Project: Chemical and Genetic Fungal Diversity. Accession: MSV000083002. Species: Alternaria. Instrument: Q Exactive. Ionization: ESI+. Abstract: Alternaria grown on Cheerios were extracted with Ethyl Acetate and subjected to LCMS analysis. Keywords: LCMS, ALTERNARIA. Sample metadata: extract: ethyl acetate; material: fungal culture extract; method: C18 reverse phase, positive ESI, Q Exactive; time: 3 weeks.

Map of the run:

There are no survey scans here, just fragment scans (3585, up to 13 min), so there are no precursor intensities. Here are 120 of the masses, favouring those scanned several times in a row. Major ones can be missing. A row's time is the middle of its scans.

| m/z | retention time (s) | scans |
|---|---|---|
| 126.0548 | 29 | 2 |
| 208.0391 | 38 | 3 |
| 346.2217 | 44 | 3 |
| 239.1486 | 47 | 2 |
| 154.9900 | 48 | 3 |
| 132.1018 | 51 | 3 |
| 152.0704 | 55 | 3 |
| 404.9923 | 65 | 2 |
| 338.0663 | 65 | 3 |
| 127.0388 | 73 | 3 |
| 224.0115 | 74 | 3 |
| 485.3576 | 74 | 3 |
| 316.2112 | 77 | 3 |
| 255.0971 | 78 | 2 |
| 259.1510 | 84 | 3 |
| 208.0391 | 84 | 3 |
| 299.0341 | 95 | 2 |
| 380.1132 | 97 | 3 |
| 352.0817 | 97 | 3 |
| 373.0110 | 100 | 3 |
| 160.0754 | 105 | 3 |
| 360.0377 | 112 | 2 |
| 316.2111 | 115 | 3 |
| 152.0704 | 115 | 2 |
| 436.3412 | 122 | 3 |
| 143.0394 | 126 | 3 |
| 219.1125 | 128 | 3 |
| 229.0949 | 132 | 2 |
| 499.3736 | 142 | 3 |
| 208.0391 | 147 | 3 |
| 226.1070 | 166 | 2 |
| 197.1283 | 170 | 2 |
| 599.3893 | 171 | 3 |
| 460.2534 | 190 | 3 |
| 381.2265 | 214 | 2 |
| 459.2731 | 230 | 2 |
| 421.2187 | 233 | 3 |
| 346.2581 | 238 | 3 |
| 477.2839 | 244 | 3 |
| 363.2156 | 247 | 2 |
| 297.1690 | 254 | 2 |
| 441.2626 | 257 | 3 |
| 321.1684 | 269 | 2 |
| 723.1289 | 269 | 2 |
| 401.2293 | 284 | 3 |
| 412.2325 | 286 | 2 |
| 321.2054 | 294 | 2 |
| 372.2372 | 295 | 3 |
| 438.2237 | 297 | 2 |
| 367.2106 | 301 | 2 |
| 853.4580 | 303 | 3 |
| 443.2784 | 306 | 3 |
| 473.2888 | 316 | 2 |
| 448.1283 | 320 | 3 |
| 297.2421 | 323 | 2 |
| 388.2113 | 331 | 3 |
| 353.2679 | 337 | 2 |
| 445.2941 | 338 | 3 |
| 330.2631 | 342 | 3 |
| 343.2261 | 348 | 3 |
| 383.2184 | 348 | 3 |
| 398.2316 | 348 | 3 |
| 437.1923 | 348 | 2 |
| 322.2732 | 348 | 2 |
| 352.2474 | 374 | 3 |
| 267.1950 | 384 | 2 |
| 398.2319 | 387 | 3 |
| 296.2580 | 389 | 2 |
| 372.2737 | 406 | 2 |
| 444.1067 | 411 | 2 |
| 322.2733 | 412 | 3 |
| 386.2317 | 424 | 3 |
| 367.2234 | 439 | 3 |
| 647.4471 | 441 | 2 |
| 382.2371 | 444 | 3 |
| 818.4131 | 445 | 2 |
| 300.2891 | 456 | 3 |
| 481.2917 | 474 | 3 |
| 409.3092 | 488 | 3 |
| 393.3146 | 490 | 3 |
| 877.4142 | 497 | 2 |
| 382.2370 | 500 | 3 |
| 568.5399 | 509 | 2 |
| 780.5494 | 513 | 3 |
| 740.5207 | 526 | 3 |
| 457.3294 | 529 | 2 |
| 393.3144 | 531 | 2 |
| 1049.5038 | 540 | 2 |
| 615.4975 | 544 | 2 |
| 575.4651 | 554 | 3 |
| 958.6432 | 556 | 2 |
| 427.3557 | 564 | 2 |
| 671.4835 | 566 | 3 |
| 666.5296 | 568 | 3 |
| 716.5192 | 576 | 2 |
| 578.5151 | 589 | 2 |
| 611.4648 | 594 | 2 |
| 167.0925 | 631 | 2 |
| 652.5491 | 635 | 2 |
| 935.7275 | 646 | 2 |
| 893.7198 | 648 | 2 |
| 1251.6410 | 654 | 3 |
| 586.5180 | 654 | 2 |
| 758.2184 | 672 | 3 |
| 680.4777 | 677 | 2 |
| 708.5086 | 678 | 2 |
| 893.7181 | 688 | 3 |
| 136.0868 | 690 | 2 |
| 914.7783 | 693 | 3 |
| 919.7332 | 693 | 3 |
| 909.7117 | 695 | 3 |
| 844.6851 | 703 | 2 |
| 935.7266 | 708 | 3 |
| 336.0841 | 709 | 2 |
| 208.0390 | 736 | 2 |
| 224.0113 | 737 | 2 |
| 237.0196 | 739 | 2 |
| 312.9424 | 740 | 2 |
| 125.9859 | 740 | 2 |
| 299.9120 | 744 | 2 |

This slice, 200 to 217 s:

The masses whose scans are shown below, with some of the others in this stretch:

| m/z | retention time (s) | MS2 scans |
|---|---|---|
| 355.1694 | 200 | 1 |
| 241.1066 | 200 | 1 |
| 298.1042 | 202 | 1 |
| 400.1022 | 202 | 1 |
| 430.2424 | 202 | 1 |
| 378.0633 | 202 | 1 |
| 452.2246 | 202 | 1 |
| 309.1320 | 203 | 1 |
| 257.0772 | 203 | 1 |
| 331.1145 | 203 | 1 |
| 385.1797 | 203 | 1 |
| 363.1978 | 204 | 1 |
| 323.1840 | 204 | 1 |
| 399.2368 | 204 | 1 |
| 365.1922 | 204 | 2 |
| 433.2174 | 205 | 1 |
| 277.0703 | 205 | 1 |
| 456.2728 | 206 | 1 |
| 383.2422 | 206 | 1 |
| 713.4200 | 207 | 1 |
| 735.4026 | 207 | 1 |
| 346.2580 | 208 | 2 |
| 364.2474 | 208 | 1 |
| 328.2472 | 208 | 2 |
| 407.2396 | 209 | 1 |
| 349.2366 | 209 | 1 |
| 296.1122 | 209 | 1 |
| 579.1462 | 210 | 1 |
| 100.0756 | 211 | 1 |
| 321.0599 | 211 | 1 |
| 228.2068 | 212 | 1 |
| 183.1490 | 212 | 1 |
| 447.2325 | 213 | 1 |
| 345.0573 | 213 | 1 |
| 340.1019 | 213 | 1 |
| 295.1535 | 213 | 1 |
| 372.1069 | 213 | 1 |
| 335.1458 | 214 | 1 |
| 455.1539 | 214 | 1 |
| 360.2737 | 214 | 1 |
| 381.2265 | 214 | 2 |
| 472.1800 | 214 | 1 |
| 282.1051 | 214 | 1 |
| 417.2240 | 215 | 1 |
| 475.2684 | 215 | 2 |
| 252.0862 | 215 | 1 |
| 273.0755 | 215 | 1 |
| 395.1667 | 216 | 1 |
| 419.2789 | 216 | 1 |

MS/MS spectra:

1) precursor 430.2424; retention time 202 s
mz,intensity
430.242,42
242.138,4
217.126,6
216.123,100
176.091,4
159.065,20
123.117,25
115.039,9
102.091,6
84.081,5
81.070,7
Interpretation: [M+H]+ of C21H35NO8, probably COC(=O)CCC(=O)OCCN1C(C)(C)CC(OC(=O)CCC(=O)OC)CC1(C)C. Estimated probability 0.78.
Ranked candidates for C21H35NO8 [M+H]+: COC(=O)CCC(=O)OCCN1C(C)(C)CC(OC(=O)CCC(=O)OC)CC1(C)C 78%; none of these 22%
Annotated peaks: 81.070 = C6H9+; 84.081 = C5H10N+ tetrahydropyridinium (piperidine type); 102.091 = C5H12NO+; 115.039 = C5H7O3+ (*C(=O)CCC(=O)OC); 123.117 = C9H15+; 159.065 = C7H11O4+ (*CCOC(=O)CCC(=O)OC); 176.091 = C7H14NO4+; 216.123 = C10H18NO4+; 242.138 = C12H20NO4+; 430.242 = C21H36NO8+ (precursor)

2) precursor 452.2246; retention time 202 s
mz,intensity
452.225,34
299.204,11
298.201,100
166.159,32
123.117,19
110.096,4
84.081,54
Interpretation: Elutes with scan 1, and together they fit one molecule, C21H35NO8, as [M+H]+ there and [M+Na]+ here. [M+Na]+ of C21H35NO8; best candidate, uncertain: COC(=O)CCC(=O)OCCN1C(C)(C)CC(OC(=O)CCC(=O)OC)CC1(C)C. Estimated probability 0.52.
Ranked candidates for C21H35NO8 [M+Na]+: COC(=O)CCC(=O)OCCN1C(C)(C)CC(OC(=O)CCC(=O)OC)CC1(C)C 52%; none of these 48%
Annotated peaks: 84.081 = C5H10N+; 110.096 = C7H12N+; 123.117 = C9H15+; 166.159 = C11H20N+; 298.201 = C16H28NO4+; 452.225 = C21H35NNaO8+ (precursor)

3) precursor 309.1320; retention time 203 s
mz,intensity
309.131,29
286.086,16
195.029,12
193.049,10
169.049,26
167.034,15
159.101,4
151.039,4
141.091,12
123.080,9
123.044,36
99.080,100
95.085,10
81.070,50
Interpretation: [M+H]+ of C16H20O6; best candidate, uncertain: 11-Hydroxycurvularin, CC1CCCC(O)CC(=O)c2c(O)cc(O)cc2CC(=O)O1. Estimated probability 0.68.
Ranked candidates for C16H20O6 [M+H]+: 11-Hydroxycurvularin, CC1CCCC(O)CC(=O)c2c(O)cc(O)cc2CC(=O)O1 68%; Curvulone C, CC1CCCC(CC(=O)c2c(O)cc(O)cc2CC(=O)O)O1 9%; Sumalactone D, CC(O)C1CCCCC(=O)c2c(O)cc(O)cc2CC(=O)O1 4%; none of these 19%
Annotated peaks: 81.070 = C6H9+; 95.085 = C7H11+; 99.080 = C6H11O+; 123.044 = C7H7O2+; 123.080 = C8H11O+; 141.091 = C8H13O2+; 151.039 = C8H7O3+; 159.101 = C8H15O3+; 167.034 = C8H7O4+; 169.049 = C8H9O4+; 193.049 = C10H9O4+; 195.029 = C9H7O5+; 309.131 = C16H21O6+ (precursor)

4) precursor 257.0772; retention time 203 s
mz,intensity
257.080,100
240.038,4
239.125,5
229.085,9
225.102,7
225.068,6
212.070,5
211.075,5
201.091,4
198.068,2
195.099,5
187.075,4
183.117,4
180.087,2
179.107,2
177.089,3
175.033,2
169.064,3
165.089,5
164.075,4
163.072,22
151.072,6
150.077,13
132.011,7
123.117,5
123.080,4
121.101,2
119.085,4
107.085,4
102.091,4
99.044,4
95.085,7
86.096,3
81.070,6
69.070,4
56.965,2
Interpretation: Fragments with one fitting formula: 150.077 C6H8N5+, 123.080 C8H11O+, 119.085 C9H11+, 107.085 C8H11+, 99.044 C5H7O2+, 95.085 C7H11+, 81.070 C6H9+, 69.070 C5H9+.

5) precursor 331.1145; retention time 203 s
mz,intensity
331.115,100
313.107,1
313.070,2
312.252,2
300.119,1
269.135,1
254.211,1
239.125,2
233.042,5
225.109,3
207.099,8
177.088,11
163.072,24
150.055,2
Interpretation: C16H20NaO6+; most likely C16H20O6 as [M+Na]+. No structure assigned. Estimated probability 0.85.
Ranked candidates for C16H20O6 [M+Na]+: 11-Hydroxycurvularin, CC1CCCC(O)CC(=O)c2c(O)cc(O)cc2CC(=O)O1 18%; Curvulone C, CC1CCCC(CC(=O)c2c(O)cc(O)cc2CC(=O)O)O1 3%; none of these 79%
Annotated peaks: 163.072 = C8H12NaO2+; 177.088 = C9H14NaO2+; 207.099 = C10H16NaO3+; 233.042 = C10H10NaO5+ (loss of C6H10O); 331.115 = C16H20NaO6+ (precursor)

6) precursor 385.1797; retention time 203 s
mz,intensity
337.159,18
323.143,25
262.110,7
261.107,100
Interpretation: Ion formula probably C13H26N6NaO6+. Estimated probability 0.67.
Ranked candidates for C13H26N6O6 [M+Na]+: COCN(COC)c1nc(N(CO)CO)nc(N(COC)COC)n1 32%; COCN(CO)c1nc(N(CO)COC)nc(N(COC)COC)n1 12%; none of these 56%
Annotated peaks: 261.107 = C8H15N5O5+•; 323.143 = C11H20N6NaO4+ (loss of C2H6O2); 337.159 = C12H22N6NaO4+ (loss of CH4O2)

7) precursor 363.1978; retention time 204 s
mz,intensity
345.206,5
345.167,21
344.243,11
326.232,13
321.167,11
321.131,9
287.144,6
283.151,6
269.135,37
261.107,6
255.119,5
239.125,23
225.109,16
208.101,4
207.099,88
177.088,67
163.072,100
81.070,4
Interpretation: C13H27N6O6+; most likely C13H26N6O6 as [M+H]+. No structure assigned. Estimated probability 0.88. Class: Organonitrogen compounds. This scan alone may not settle the call.
Ranked candidates for C13H26N6O6 [M+H]+: COCN(CO)c1nc(N(CO)COC)nc(N(COC)COC)n1 38%; COCN(COC)c1nc(N(CO)CO)nc(N(COC)COC)n1 17%; COCN(CO)c1nc(N(COC)COC)nc(N(CO)C(C)O)n1 3%; none of these 42%
Annotated peaks: 81.070 = C6H9+; 163.072 = C6H7N6+; 177.088 = C7H9N6+; 269.135 = C10H17N6O3+; 283.151 = C11H19N6O3+

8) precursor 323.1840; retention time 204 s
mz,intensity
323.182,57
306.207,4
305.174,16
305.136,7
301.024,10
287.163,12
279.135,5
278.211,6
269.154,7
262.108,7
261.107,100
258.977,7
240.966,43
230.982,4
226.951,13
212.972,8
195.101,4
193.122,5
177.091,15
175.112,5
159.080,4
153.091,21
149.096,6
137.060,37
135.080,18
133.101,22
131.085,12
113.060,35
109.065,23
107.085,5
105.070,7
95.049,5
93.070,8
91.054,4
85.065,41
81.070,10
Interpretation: Mass differences fit H2O to 305.174, 2 H2O to 287.163. Fragments with one fitting formula: 153.091 C9H13O2+, 149.096 C10H13O+, 137.060 C8H9O2+, 135.080 C9H11O+, 133.101 C10H13+, 131.085 C10H11+, 113.060 C6H9O2+, 109.065 C7H9O+, 105.070 C8H9+, 93.070 C7H9+, 85.065 C5H9O+, 81.070 C6H9+.

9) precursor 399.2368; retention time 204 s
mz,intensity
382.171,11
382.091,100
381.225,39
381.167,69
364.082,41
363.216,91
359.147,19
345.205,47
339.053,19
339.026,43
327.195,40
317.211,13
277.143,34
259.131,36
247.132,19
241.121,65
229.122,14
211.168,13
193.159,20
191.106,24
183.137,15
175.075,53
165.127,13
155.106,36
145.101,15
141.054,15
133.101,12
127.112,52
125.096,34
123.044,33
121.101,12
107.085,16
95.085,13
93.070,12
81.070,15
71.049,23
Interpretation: C21H35O7+; most likely C21H34O7 as [M+H]+. No structure assigned. Estimated probability 0.94.
Annotated peaks: 71.049 = C4H7O+; 81.070 = C6H9+; 93.070 = C7H9+; 95.085 = C7H11+; 107.085 = C8H11+; 123.044 = C7H7O2+; 125.096 = C8H13O+; 127.112 = C8H15O+; 133.101 = C10H13+; 141.054 = C7H9O3+; 145.101 = C11H13+; 155.106 = C9H15O2+; 165.127 = C11H17O+; 175.075 = C11H11O2+; 183.137 = C11H19O2+; 191.106 = C12H15O2+; 193.159 = C13H21O+; 317.211 = C20H29O3+; 327.195 = C21H27O3+; 345.205 = C21H29O4+ (loss of 3 H2O); 363.216 = C21H31O5+ (loss of 2 H2O)

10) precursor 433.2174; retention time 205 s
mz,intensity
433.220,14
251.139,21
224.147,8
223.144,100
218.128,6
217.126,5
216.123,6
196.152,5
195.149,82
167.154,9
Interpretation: Fragments with one fitting formula: 167.154 C10H19N2+. Ranked ion formulas (unconfirmed): C20H37N2O4S2+, score 0.09.

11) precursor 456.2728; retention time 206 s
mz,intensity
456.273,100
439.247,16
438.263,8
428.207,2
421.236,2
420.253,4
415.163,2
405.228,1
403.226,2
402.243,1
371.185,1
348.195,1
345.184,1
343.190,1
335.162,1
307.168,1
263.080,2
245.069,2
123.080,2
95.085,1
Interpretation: Ion formula probably C27H38NO5+. Estimated probability 0.76.
Annotated peaks: 95.085 = C7H11+; 123.080 = C8H11O+; 307.168 = C21H23O2+; 343.190 = C21H27O4+; 345.184 = C24H25O2+; 371.185 = C22H27O5+ (loss of C5H11N); 402.243 = C27H32NO2+ (loss of 3 H2O); 403.226 = C27H31O3+ (loss of 2 H2O + NH3); 420.253 = C27H34NO3+ (loss of 2 H2O); 421.236 = C27H33O4+ (loss of H2O + NH3); 438.263 = C27H36NO4+ (loss of H2O); 439.247 = C27H35O5+ (loss of NH3); 456.273 = C27H38NO5+ (precursor)

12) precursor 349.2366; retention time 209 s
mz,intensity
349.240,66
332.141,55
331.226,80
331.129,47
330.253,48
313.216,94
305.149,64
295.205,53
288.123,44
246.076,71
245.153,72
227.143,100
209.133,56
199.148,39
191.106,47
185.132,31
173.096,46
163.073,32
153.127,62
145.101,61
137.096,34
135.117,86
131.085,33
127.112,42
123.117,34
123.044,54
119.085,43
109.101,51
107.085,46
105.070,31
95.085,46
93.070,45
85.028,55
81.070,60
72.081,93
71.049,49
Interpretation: Mass differences fit H2O to 331.226, 2 H2O to 313.216, 3 H2O to 295.205. Fragments with one fitting formula: 153.127 C10H17O+, 145.101 C11H13+, 137.096 C9H13O+, 135.117 C10H15+, 131.085 C10H11+, 127.112 C8H15O+, 123.117 C9H15+, 123.044 C7H7O2+, 119.085 C9H11+, 109.101 C8H13+, 107.085 C8H11+, 105.070 C8H9+, 95.085 C7H11+, 93.070 C7H9+, 85.028 C4H5O2+, 81.070 C6H9+, 72.081 C4H10N+, 71.049 C4H7O+.

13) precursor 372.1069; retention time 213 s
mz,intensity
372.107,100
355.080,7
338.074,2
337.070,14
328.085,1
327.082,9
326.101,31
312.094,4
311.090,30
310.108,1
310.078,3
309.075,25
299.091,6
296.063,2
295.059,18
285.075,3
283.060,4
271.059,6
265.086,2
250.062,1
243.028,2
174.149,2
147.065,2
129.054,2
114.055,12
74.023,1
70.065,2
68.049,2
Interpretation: C19H18NO7+; most likely C19H17NO7 as [M+H]+. No structure assigned. Estimated probability 0.97.
Annotated peaks: 68.049 = C4H6N+; 70.065 = C4H8N+; 74.023 = C2H4NO2+; 114.055 = C5H8NO2+; 129.054 = C6H9O3+; 147.065 = C6H11O4+; 243.028 = C13H7O5+; 265.086 = C17H13O3+; 271.059 = C15H11O5+; 283.060 = C16H11O5+ (loss of C3H7NO2); 285.075 = C16H13O5+ (loss of C3H5NO2); 295.059 = C17H11O5+ (loss of C2H7NO2); 299.091 = C17H15O5+ (loss of C2H3NO2); 309.075 = C18H13O5+ (loss of CH5NO2); 310.108 = C18H16NO4+ (loss of CH2O3); 311.090 = C18H15O5+ (loss of CH3NO2); 326.101 = C18H16NO5+ (loss of CH2O2); 337.070 = C19H13O6+ (loss of H2O + NH3); 355.080 = C19H15O7+ (loss of NH3); 372.107 = C19H18NO7+ (precursor)

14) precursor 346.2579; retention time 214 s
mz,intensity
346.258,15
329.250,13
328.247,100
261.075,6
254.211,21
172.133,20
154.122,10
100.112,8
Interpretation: C18H36NO5+; most likely C18H35NO5 as [M+H]+. No structure assigned. Estimated probability 0.97.
Annotated peaks: 100.112 = C6H14N+; 154.122 = C9H16NO+; 172.133 = C9H18NO2+; 254.211 = C15H28NO2+ (loss of C3H8O3); 328.247 = C18H34NO4+ (loss of H2O); 346.258 = C18H36NO5+ (precursor)

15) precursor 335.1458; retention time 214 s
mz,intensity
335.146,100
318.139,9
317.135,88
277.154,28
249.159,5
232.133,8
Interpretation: C16H24NaO6+; most likely C16H24O6 as [M+Na]+. No structure assigned. This scan alone may not settle the call. Estimated probability 0.90.
Annotated peaks: 317.135 = C16H22NaO5+ (loss of H2O); 335.146 = C16H24NaO6+ (precursor)

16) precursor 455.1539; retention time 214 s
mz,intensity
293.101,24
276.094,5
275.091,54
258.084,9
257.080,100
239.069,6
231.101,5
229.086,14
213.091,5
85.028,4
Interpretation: C21H27O11+; most likely C21H26O11 as [M+H]+. No structure assigned. Estimated probability 0.97.
Annotated peaks: 85.028 = C4H5O2+; 213.091 = C14H13O2+; 229.086 = C14H13O3+; 231.101 = C14H15O3+; 239.069 = C15H11O3+; 257.080 = C15H13O4+; 275.091 = C15H15O5+; 293.101 = C15H17O6+

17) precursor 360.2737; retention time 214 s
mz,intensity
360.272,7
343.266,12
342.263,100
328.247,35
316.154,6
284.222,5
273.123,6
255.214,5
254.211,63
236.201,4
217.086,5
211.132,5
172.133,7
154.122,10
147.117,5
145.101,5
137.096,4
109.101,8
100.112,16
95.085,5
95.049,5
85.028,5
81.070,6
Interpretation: C19H38NO5+; most likely C19H37NO5 as [M+H]+. No structure assigned. Estimated probability 0.93.
Annotated peaks: 81.070 = C6H9+; 85.028 = C4H5O2+; 95.049 = C6H7O+; 95.085 = C7H11+; 100.112 = C6H14N+; 109.101 = C8H13+; 137.096 = C9H13O+; 145.101 = C11H13+; 147.117 = C11H15+; 154.122 = C9H16NO+; 172.133 = C9H18NO2+; 254.211 = C15H28NO2+; 284.222 = C16H30NO3+ (loss of C3H8O2); 328.247 = C18H34NO4+ (loss of CH4O); 342.263 = C19H36NO4+ (loss of H2O); 360.272 = C19H38NO5+ (precursor)

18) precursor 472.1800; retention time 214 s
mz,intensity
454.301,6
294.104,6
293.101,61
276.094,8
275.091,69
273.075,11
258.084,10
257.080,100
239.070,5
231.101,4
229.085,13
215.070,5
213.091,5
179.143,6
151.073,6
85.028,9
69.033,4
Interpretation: Comes out with scan 16, and together they fit one molecule, C21H26O11, as [M+H]+ there and [M+NH4]+ here. The ion is then C21H30NO11+.
Annotated peaks: 69.033 = C4H5O+; 85.028 = C4H5O2+; 179.143 = C12H19O+; 213.091 = C14H13O2+; 215.070 = C13H11O3+; 229.085 = C14H13O3+; 231.101 = C14H15O3+; 239.070 = C15H11O3+; 257.080 = C15H13O4+; 275.091 = C15H15O5+; 293.101 = C15H17O6+

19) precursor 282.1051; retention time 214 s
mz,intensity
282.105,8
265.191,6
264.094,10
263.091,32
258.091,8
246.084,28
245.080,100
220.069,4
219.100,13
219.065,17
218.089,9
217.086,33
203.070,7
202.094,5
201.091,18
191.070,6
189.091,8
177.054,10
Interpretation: Ion formula probably C14H17O6+. The selected precursor is its M+1 isotope peak. Estimated probability 0.87.

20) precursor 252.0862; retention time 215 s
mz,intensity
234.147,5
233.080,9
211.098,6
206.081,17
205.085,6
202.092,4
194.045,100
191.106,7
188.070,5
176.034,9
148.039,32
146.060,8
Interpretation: C12H14NO5+; most likely C12H13NO5 as [M+H]+. No structure assigned. Estimated probability 0.97.
Annotated peaks: 146.060 = C9H8NO+; 148.039 = C8H6NO2+; 176.034 = C9H6NO3+ (loss of C3H8O2); 188.070 = C11H10NO2+ (loss of CH2O2 + H2O); 194.045 = C9H8NO4+ (loss of C3H6O); 206.081 = C11H12NO3+ (loss of CH2O2)

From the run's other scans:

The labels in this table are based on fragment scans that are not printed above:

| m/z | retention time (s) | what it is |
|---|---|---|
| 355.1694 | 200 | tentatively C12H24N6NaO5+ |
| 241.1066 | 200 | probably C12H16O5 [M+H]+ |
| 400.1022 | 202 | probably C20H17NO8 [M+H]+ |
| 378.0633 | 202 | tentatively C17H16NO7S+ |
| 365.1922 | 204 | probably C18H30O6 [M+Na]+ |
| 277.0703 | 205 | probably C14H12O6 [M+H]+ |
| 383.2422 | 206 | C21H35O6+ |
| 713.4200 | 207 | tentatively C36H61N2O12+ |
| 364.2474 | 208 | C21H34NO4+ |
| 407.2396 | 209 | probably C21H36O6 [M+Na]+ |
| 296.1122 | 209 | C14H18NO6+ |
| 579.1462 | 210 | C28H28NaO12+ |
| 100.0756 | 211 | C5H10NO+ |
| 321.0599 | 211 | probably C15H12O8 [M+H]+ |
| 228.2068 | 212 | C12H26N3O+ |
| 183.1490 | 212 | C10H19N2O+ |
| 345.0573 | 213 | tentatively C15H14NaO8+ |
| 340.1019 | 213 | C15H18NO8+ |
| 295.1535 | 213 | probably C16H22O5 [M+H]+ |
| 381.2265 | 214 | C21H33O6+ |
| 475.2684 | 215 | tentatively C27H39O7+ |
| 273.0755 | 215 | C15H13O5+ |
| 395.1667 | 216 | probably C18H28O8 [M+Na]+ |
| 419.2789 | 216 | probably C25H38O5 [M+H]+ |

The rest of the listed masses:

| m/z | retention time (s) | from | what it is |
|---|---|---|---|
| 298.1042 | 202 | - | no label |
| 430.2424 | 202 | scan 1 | likely COC(=O)CCC(=O)OCCN1C(C)(C)CC(OC(=O)CCC(=O)OC)CC1(C)C, C21H35NO8 [M+H]+, usually a lab contaminant |
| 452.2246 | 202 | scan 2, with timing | probably [M+Na]+ of the molecule that gives 430.2424 (C21H35NO8), usually a lab contaminant |
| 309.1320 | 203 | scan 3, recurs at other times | tentatively 11-Hydroxycurvularin, C16H20O6 [M+H]+ (perhaps background, or a peak's tail) |
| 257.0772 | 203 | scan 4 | no label |
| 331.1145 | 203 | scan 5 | probably C16H20O6 [M+Na]+ |
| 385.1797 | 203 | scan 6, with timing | probably [M+Na]+ of the molecule that gives 363.1978 (C13H26N6O6) |
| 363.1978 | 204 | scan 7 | probably C13H26N6O6 [M+H]+ |
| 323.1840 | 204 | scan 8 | no label |
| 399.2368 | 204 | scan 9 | probably C21H34O7 [M+H]+ |
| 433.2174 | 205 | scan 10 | no label |
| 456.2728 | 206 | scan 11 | tentatively C27H38NO5+ |
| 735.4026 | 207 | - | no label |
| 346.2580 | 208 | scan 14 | probably C18H35NO5 [M+H]+ |
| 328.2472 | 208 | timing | probably [M+H-H2O]+ of the molecule that gives 346.2580 (C18H35NO5) |
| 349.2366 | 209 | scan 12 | no label |
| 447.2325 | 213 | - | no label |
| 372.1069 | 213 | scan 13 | probably C19H17NO7 [M+H]+ |
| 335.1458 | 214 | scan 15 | probably C16H24O6 [M+Na]+ |
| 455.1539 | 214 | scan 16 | probably C21H26O11 [M+H]+ |
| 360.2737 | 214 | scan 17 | probably C19H37NO5 [M+H]+ |
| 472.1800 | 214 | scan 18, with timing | probably [M+NH4]+ of the molecule that gives 455.1539 (C21H26O11) |
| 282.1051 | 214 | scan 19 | perhaps an isotope peak of C14H17O6+ |
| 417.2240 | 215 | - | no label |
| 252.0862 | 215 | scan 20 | probably C12H13NO5 [M+H]+ |

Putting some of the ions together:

- At 202 s, 2 masses probably come from one molecule, likely COC(=O)CCC(=O)OCCN1C(C)(C)CC(OC(=O)CCC(=O)OC)CC1(C)C (C21H35NO8), usually a lab contaminant: 430.2424 [M+H]+ and 452.2246 [M+Na]+.
- At 204 s, 2 masses probably come from one molecule, C13H26N6O6: 363.1978 [M+H]+ and 385.1797 [M+Na]+.
- At 208 s, 2 masses probably come from one molecule, C18H35NO5: 346.2580 [M+H]+ and 328.2472 [M+H-H2O]+.
- At 214 s, 2 masses probably come from one molecule, C21H26O11: 455.1539 [M+H]+ and 472.1800 [M+NH4]+.